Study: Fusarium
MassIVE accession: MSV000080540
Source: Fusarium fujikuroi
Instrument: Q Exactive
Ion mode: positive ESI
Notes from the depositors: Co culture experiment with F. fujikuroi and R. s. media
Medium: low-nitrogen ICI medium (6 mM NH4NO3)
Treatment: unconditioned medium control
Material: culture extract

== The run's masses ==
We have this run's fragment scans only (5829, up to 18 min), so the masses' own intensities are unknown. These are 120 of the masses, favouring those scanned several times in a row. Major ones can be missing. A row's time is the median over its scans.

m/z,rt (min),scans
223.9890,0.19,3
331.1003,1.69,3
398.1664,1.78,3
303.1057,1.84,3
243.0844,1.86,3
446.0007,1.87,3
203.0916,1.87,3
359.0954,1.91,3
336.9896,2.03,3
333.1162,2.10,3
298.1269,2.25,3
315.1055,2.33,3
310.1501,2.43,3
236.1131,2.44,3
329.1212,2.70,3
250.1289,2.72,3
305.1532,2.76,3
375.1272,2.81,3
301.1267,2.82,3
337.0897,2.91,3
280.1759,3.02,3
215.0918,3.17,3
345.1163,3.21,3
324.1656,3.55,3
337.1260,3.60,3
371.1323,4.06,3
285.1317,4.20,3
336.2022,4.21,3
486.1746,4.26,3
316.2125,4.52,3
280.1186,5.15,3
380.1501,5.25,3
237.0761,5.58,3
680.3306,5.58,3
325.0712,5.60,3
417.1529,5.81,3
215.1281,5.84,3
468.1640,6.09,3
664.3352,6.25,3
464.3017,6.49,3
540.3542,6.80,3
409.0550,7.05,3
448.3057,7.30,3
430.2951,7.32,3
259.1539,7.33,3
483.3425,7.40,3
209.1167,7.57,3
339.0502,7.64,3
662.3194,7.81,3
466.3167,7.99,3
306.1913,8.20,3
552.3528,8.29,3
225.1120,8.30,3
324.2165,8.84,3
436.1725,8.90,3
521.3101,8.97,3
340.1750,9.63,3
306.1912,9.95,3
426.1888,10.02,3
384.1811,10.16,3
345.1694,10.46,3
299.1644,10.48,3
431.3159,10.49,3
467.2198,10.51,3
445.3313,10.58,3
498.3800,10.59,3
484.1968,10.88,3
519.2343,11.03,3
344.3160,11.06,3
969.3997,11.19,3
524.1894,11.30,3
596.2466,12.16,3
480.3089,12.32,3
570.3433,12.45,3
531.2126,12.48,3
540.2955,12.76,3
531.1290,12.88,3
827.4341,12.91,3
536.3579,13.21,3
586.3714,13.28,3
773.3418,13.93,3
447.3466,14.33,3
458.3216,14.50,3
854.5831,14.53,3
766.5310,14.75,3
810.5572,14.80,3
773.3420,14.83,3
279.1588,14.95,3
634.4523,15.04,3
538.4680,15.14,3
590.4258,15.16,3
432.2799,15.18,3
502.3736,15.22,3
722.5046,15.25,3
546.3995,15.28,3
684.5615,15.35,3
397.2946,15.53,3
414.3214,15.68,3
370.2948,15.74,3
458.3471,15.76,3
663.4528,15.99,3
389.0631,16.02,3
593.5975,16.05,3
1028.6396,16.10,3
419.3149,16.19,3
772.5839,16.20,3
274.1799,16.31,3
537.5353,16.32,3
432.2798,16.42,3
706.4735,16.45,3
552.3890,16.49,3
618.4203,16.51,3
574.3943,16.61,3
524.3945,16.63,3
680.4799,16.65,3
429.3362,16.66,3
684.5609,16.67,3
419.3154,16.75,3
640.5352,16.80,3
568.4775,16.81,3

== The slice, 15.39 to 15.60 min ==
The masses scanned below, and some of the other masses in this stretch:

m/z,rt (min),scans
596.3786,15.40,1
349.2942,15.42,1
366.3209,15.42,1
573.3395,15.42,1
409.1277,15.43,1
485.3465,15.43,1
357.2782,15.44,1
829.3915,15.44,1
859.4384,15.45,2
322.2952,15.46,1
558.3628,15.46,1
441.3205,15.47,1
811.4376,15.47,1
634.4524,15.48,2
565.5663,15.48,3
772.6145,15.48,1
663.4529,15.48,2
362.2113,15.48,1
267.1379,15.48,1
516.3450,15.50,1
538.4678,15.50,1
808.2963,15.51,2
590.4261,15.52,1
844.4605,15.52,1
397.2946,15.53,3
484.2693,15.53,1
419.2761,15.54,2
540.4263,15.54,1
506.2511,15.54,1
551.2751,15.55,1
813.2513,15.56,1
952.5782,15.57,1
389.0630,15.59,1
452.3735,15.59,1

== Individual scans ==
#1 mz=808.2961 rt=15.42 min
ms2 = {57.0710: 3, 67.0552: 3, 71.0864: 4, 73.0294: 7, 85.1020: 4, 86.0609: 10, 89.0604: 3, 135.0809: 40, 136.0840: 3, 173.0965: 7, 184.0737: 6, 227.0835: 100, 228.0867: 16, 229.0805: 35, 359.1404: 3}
By mass alone: 135.0809 C9H11O+, 86.0609 C4H8NO+, 73.0294 C3H5O2+.

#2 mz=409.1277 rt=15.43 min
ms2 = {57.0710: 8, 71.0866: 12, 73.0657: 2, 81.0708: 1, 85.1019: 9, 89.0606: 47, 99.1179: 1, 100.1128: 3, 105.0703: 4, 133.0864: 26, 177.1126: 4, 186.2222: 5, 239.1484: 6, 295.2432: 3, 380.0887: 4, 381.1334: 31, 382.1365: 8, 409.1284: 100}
Mass differences fit CO to 381.1334. Tentative formulas, best first: C23H21O7+ 0.79. If C23H21O7+: fragments: 381.1334 C22H21O6+, 105.0703 C8H9+, 89.0606 C4H9O2+, 73.0657 C4H9O+, 71.0866 C5H11+, 57.0710 C4H9+.

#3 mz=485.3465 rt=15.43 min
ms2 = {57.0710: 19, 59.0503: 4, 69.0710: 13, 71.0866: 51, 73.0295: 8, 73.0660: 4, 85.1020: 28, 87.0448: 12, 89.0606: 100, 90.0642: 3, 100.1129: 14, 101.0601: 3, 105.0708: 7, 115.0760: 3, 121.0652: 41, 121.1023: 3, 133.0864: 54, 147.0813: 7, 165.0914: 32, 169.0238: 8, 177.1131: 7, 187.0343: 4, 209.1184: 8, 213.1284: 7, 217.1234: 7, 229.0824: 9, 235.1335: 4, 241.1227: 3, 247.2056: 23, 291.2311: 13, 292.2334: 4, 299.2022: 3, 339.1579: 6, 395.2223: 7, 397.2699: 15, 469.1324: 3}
Tentatively CCCCCCCCCc1ccc(OCCOCCOCCOCCOCCOCCO)cc1 or a related isomer (C27H48O7, [M+H]+). (p = 0.52).
Structure candidates for C27H48O7 [M+H]+, most likely first: CCCCCCCCCc1ccc(OCCOCCOCCOCCOCCOCCO)cc1, p=37%; CCCCCCCCCc1ccccc1OCCOCCOCCOCCOCCOCCO, p=5%; CCCCCCC(C)(C)c1ccc(OCCOCCOCCOCCOCCOCCO)cc1, p=4%; other, p=54%
Peaks: 57.0710 = C4H9+; 69.0710 = C5H9+; 71.0866 = C5H11+; 73.0295 = C3H5O2+; 85.1020 = C6H13+; 87.0448 = C4H7O2+; 105.0708 = C8H9+; 121.0652 = C8H9O+; 147.0813 = C10H11O+; 165.0914 = C10H13O2+; 209.1184 = C12H17O3+; 213.1284 = C15H17O+; 217.1234 = C14H17O2+; 247.2056 = C17H27O+

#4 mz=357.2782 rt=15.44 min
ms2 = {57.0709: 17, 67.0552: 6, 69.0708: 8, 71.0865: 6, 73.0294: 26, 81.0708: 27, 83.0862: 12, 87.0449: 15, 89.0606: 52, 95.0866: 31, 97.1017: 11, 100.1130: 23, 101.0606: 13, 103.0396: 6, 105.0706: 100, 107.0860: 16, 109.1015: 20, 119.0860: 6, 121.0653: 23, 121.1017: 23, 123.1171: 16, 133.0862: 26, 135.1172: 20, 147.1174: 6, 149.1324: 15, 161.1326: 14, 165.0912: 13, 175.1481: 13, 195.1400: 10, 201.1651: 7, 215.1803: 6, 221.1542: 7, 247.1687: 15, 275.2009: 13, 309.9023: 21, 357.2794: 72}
Composition C24H37O2+; not identified further. (p = 1.00).
Peaks: 57.0709 = C4H9+; 67.0552 = C5H7+; 69.0708 = C5H9+; 71.0865 = C5H11+; 73.0294 = C3H5O2+; 81.0708 = C6H9+; 83.0862 = C6H11+; 87.0449 = C4H7O2+; 95.0866 = C7H11+; 97.1017 = C7H13+; 101.0606 = C5H9O2+; 105.0706 = C8H9+; 107.0860 = C8H11+; 109.1015 = C8H13+; 119.0860 = C9H11+; 121.0653 = C8H9O+; 121.1017 = C9H13+; 123.1171 = C9H15+; 135.1172 = C10H15+; 147.1174 = C11H15+; 149.1324 = C11H17+; 161.1326 = C12H17+; 165.0912 = C10H13O2+; 175.1481 = C13H19+; 201.1651 = C15H21+; 215.1803 = C16H23+; 221.1542 = C14H21O2+; 275.2009 = C18H27O2+ (C6H10 lost); 357.2794 = C24H37O2+ precursor

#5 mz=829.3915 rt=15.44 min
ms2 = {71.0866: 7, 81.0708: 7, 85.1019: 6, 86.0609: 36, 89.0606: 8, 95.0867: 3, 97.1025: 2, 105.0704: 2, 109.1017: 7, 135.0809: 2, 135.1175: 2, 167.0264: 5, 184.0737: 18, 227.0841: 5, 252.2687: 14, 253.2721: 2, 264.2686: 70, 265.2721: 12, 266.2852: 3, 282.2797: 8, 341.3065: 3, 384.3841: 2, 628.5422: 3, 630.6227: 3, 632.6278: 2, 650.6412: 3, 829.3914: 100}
By mass alone: 109.1017 C8H13+, 89.0606 C4H9O2+, 86.0609 C4H8NO+, 85.1019 C6H13+, 81.0708 C6H9+.

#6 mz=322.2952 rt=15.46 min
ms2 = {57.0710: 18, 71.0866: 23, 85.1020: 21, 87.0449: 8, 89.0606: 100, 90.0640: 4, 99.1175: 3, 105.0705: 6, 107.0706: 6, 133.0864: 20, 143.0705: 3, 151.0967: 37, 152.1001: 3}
[M+NH4]+ of C17H36O4; probably 2-[2-(2-undecoxyethoxy)ethoxy]ethanol, CCCCCCCCCCCOCCOCCOCCO or a near isomer. (p = 0.71).
Peaks: 57.0710 = C4H9+; 71.0866 = C5H11+; 85.1020 = C6H13+; 87.0449 = C4H7O2+; 105.0705 = C8H9+; 107.0706 = C4H11O3+; 151.0967 = C6H15O4+

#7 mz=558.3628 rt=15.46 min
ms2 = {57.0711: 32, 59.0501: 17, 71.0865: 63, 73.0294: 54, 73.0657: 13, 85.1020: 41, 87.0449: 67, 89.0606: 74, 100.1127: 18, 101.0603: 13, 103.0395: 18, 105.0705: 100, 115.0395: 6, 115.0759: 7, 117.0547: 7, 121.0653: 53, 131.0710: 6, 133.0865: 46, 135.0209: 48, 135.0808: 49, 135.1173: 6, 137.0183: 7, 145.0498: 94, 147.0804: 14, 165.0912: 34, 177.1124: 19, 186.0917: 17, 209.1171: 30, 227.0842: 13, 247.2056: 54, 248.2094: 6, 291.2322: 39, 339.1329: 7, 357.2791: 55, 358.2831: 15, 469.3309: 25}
Ion formula probably C29H52NO9+. (p = 0.56).
Peaks: 57.0711 = C4H9+; 59.0501 = C3H7O+; 71.0865 = C5H11+; 73.0294 = C3H5O2+; 73.0657 = C4H9O+; 85.1020 = C6H13+; 87.0449 = C4H7O2+; 89.0606 = C4H9O2+; 100.1127 = C6H14N+; 101.0603 = C5H9O2+; 103.0395 = C4H7O3+; 105.0705 = C8H9+; 115.0395 = C5H7O3+; 115.0759 = C6H11O2+; 117.0547 = C5H9O3+; 121.0653 = C8H9O+; 131.0710 = C6H11O3+; 133.0865 = C6H13O3+; 135.0808 = C9H11O+; 135.1173 = C10H15+; 145.0498 = C6H9O4+; 147.0804 = C10H11O+; 165.0912 = C10H13O2+; 177.1124 = C8H17O4+; 186.0917 = C12H12NO+; 209.1171 = C12H17O3+; 247.2056 = C17H27O+; 291.2322 = C19H31O2+

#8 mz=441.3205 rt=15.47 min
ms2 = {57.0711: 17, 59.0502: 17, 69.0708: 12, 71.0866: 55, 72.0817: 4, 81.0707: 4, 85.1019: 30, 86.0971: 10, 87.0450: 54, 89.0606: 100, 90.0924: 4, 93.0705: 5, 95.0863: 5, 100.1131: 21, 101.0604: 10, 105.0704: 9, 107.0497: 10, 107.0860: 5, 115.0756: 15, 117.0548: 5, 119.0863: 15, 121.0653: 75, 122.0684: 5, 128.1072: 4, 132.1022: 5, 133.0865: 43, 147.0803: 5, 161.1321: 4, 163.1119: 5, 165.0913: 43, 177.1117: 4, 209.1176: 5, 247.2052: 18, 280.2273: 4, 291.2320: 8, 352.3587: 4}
Tentatively CCCCCCCCCc1ccc(OCCOCCOCCOCCOCCO)cc1 or a related isomer (C25H44O6, [M+H]+). (p = 0.52).
Structure candidates for C25H44O6 [M+H]+, most likely first: CCCCCCCCCc1ccc(OCCOCCOCCOCCOCCO)cc1, p=41%; other, p=59%
Peaks: 57.0711 = C4H9+; 59.0502 = C3H7O+; 69.0708 = C5H9+; 71.0866 = C5H11+; 85.1019 = C6H13+; 87.0450 = C4H7O2+; 93.0705 = C7H9+; 95.0863 = C7H11+; 101.0604 = C5H9O2+; 105.0704 = C8H9+; 107.0497 = C7H7O+; 107.0860 = C8H11+; 115.0756 = C6H11O2+; 117.0548 = C5H9O3+; 119.0863 = C9H11+; 121.0653 = C8H9O+; 147.0803 = C10H11O+; 163.1119 = C11H15O+; 165.0913 = C10H13O2+; 209.1176 = C12H17O3+; 247.2052 = C17H27O+; 291.2320 = C19H31O2+

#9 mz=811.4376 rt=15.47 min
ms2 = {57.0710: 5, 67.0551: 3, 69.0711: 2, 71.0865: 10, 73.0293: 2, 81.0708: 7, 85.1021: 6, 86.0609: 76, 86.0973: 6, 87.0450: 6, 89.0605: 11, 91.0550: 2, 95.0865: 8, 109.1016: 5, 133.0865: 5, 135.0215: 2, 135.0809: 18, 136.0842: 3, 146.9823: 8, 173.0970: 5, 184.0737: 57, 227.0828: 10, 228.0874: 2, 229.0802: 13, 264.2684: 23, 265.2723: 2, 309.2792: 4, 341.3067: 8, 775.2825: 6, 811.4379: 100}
By mass alone: 135.0809 C9H11O+, 133.0865 C6H13O3+, 109.1016 C8H13+, 95.0865 C7H11+, 89.0605 C4H9O2+, 87.0450 C4H7O2+, 86.0973 C5H12N+, 86.0609 C4H8NO+, 85.1021 C6H13+, 81.0708 C6H9+, 71.0865 C5H11+.

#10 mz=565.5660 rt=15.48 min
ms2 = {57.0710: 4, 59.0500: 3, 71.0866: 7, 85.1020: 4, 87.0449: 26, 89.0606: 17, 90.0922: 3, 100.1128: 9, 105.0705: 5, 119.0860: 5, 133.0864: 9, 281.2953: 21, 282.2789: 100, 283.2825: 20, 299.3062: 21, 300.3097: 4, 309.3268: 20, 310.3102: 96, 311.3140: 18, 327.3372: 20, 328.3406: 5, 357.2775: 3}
[M+H]+ of C36H72N2O2; probably N-[2-(hexadecanoylamino)ethyl]octadecanamide, CCCCCCCCCCCCCCCCCC(=O)NCCNC(=O)CCCCCCCCCCCCCCC or a near isomer. (p = 0.71).
Peaks: 71.0866 = C5H11+; 85.1020 = C6H13+; 87.0449 = C4H7O2+; 100.1128 = C6H14N+; 105.0705 = C8H9+; 119.0860 = C9H11+; 281.2953 = C18H37N2+; 282.2789 = C18H36NO+; 299.3062 = C18H39N2O+; 309.3268 = C20H41N2+; 310.3102 = C20H40NO+; 327.3372 = C20H43N2O+

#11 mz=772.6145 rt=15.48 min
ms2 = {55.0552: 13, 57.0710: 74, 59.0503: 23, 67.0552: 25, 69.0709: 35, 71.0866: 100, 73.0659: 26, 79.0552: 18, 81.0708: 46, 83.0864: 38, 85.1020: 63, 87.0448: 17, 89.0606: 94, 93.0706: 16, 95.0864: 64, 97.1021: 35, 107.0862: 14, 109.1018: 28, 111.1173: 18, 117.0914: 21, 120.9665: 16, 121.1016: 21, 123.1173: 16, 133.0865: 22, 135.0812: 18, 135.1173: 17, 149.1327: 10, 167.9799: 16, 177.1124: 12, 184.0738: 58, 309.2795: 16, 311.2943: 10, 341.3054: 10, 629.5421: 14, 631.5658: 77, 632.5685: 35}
By mass alone: 149.1327 C11H17+, 135.1173 C10H15+, 135.0812 C9H11O+, 133.0865 C6H13O3+, 123.1173 C9H15+, 121.1016 C9H13+, 117.0914 C6H13O2+, 111.1173 C8H15+, 109.1018 C8H13+, 107.0862 C8H11+, 97.1021 C7H13+, 95.0864 C7H11+, 93.0706 C7H9+, 89.0606 C4H9O2+, 87.0448 C4H7O2+, 85.1020 C6H13+, 83.0864 C6H11+, 81.0708 C6H9+, 79.0552 C6H7+, 69.0709 C5H9+, 67.0552 C5H7+. Often a marker: 133.0865 (polyethylene glycol unit), 89.0606 (polyethylene glycol unit); isomers are possible.

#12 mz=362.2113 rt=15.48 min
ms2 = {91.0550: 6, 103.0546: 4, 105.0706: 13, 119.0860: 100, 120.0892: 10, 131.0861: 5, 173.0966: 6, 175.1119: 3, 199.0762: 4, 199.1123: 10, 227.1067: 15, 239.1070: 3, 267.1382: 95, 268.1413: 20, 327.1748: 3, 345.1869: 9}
Ion C24H28NO2+, likely [M+NH4]+ of C24H24O2; structure open. (p = 0.96).
Peaks: 91.0550 = C7H7+; 103.0546 = C8H7+; 105.0706 = C8H9+; 119.0860 = C9H11+; 131.0861 = C10H11+; 173.0966 = C12H13O+; 199.1123 = C14H15O+; 227.1067 = C15H15O2+; 267.1382 = C18H19O2+ (C6H9N lost); 345.1869 = C24H25O2+ (NH3 lost)

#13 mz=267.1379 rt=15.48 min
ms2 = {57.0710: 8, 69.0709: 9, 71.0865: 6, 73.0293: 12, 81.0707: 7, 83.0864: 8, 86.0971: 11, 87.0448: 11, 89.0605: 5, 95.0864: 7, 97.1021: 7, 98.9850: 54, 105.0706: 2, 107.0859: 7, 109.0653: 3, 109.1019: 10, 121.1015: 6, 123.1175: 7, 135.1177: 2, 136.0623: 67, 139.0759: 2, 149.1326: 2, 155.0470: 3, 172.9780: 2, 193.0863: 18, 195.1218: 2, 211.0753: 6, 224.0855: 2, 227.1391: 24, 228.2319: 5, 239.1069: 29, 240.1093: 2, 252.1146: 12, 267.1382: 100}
Mass differences fit C2H4 to 239.1069. By mass alone: 136.0623 C5H6N5+, 123.1175 C9H15+, 121.1015 C9H13+, 109.1019 C8H13+, 107.0859 C8H11+, 97.1021 C7H13+, 95.0864 C7H11+, 89.0605 C4H9O2+, 87.0448 C4H7O2+, 86.0971 C5H12N+, 83.0864 C6H11+, 81.0707 C6H9+, 73.0293 C3H5O2+, 71.0865 C5H11+. Often a marker: 136.0623 (protonated adenine), 86.0971 (leucine or isoleucine immonium); isomers are possible.

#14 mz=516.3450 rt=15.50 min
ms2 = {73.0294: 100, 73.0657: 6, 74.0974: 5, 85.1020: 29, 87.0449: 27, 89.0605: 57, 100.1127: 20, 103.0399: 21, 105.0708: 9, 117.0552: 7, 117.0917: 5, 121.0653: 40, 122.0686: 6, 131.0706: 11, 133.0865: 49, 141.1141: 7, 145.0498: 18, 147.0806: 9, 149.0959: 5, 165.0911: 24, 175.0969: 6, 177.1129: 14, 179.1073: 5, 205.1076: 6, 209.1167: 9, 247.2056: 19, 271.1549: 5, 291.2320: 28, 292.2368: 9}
Tentative formulas, best first: C27H51NO6P+ 0.76. If right, neutral C27H50NO6P, [M+H]+. If C27H51NO6P+: fragment formulas: 291.2320 C19H31O2+, 247.2056 C17H27O+, 179.1073 C11H15O2+, 165.0911 C10H13O2+, 149.0959 C10H13O+, 147.0806 C10H11O+, 131.0706 C6H11O3+, 121.0653 C8H9O+, 117.0917 C6H13O2+, 117.0552 C5H9O3+, 105.0708 C8H9+, 103.0399 C4H7O3+, 100.1127 C6H14N+, 87.0449 C4H7O2+, 85.1020 C6H13+, 74.0974 C4H12N+, 73.0657 C4H9O+, 73.0294 C3H5O2+.

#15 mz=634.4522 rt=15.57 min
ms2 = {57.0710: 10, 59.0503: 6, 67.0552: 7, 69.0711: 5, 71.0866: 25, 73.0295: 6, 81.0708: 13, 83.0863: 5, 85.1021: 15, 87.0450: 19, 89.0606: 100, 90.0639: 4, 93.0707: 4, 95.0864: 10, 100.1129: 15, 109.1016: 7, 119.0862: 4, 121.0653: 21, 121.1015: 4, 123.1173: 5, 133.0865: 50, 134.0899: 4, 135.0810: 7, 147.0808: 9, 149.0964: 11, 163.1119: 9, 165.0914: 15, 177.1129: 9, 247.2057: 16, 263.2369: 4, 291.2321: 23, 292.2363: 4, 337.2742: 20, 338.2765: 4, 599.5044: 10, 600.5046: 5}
Composition C33H64NO10+; not identified further. (p = 1.00).
Peaks: 57.0710 = C4H9+; 59.0503 = C3H7O+; 67.0552 = C5H7+; 69.0711 = C5H9+; 71.0866 = C5H11+; 73.0295 = C3H5O2+; 81.0708 = C6H9+; 83.0863 = C6H11+; 85.1021 = C6H13+; 87.0450 = C4H7O2+; 89.0606 = C4H9O2+; 93.0707 = C7H9+; 95.0864 = C7H11+; 109.1016 = C8H13+; 121.0653 = C8H9O+; 123.1173 = C9H15+; 133.0865 = C6H13O3+; 135.0810 = C9H11O+; 147.0808 = C10H11O+; 149.0964 = C10H13O+; 163.1119 = C11H15O+; 165.0914 = C10H13O2+; 177.1129 = C8H17O4+; 247.2057 = C17H27O+; 263.2369 = C18H31O+; 291.2321 = C19H31O2+; 337.2742 = C21H37O3+

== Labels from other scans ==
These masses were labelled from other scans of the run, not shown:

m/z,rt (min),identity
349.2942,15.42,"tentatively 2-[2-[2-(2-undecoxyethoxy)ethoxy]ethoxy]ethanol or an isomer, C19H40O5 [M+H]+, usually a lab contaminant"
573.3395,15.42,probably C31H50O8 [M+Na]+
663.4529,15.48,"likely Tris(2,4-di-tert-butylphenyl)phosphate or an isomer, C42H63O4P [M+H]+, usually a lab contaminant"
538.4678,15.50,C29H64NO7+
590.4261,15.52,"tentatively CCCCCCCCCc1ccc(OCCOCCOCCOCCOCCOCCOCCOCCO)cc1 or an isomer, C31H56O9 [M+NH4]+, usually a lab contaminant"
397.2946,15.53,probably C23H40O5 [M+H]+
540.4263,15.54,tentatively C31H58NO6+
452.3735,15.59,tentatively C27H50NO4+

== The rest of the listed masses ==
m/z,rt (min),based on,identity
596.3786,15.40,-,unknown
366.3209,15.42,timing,"probably [M+NH4]+ of the molecule that gives 349.2942 (C19H40O5), usually a lab contaminant"
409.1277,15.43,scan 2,unknown
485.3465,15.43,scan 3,"tentatively CCCCCCCCCc1ccc(OCCOCCOCCOCCOCCOCCO)cc1 or an isomer, C27H48O7 [M+H]+, usually a lab contaminant"
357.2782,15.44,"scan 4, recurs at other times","C24H37O2+ (perhaps background, or a peak's tail)"
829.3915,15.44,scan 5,unknown
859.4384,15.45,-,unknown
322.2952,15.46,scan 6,"likely 2-[2-(2-undecoxyethoxy)ethoxy]ethanol or an isomer, C17H36O4 [M+NH4]+, usually a lab contaminant"
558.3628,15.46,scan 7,tentatively C29H52NO9+
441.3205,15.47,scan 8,"tentatively CCCCCCCCCc1ccc(OCCOCCOCCOCCOCCO)cc1 or an isomer, C25H44O6 [M+H]+, usually a lab contaminant"
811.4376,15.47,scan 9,unknown
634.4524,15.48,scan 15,"C33H64NO10+, in a PEG-type series, so probably a contaminant"
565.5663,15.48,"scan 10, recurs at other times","likely N-[2-(hexadecanoylamino)ethyl]octadecanamide or an isomer, C36H72N2O2 [M+H]+, usually a lab contaminant (perhaps background, or a peak's tail)"
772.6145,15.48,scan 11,unknown
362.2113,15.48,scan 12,probably C24H24O2 [M+NH4]+
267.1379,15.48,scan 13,unknown
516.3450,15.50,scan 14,unknown
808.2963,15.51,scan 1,unknown
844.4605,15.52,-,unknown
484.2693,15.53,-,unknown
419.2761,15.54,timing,probably [M+Na]+ of the molecule that gives 397.2946 (C23H40O5)
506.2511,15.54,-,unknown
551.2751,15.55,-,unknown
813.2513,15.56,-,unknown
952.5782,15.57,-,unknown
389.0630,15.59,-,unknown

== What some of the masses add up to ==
- At 15.42 min, 2 masses probably come from one molecule, tentatively 2-[2-[2-(2-undecoxyethoxy)ethoxy]ethoxy]ethanol or an isomer (C19H40O5), usually a lab contaminant: 349.2942 [M+H]+ and 366.3209 [M+NH4]+.
- At 15.53 min, 2 masses probably come from one molecule, C23H40O5: 397.2946 [M+H]+ and 419.2761 [M+Na]+.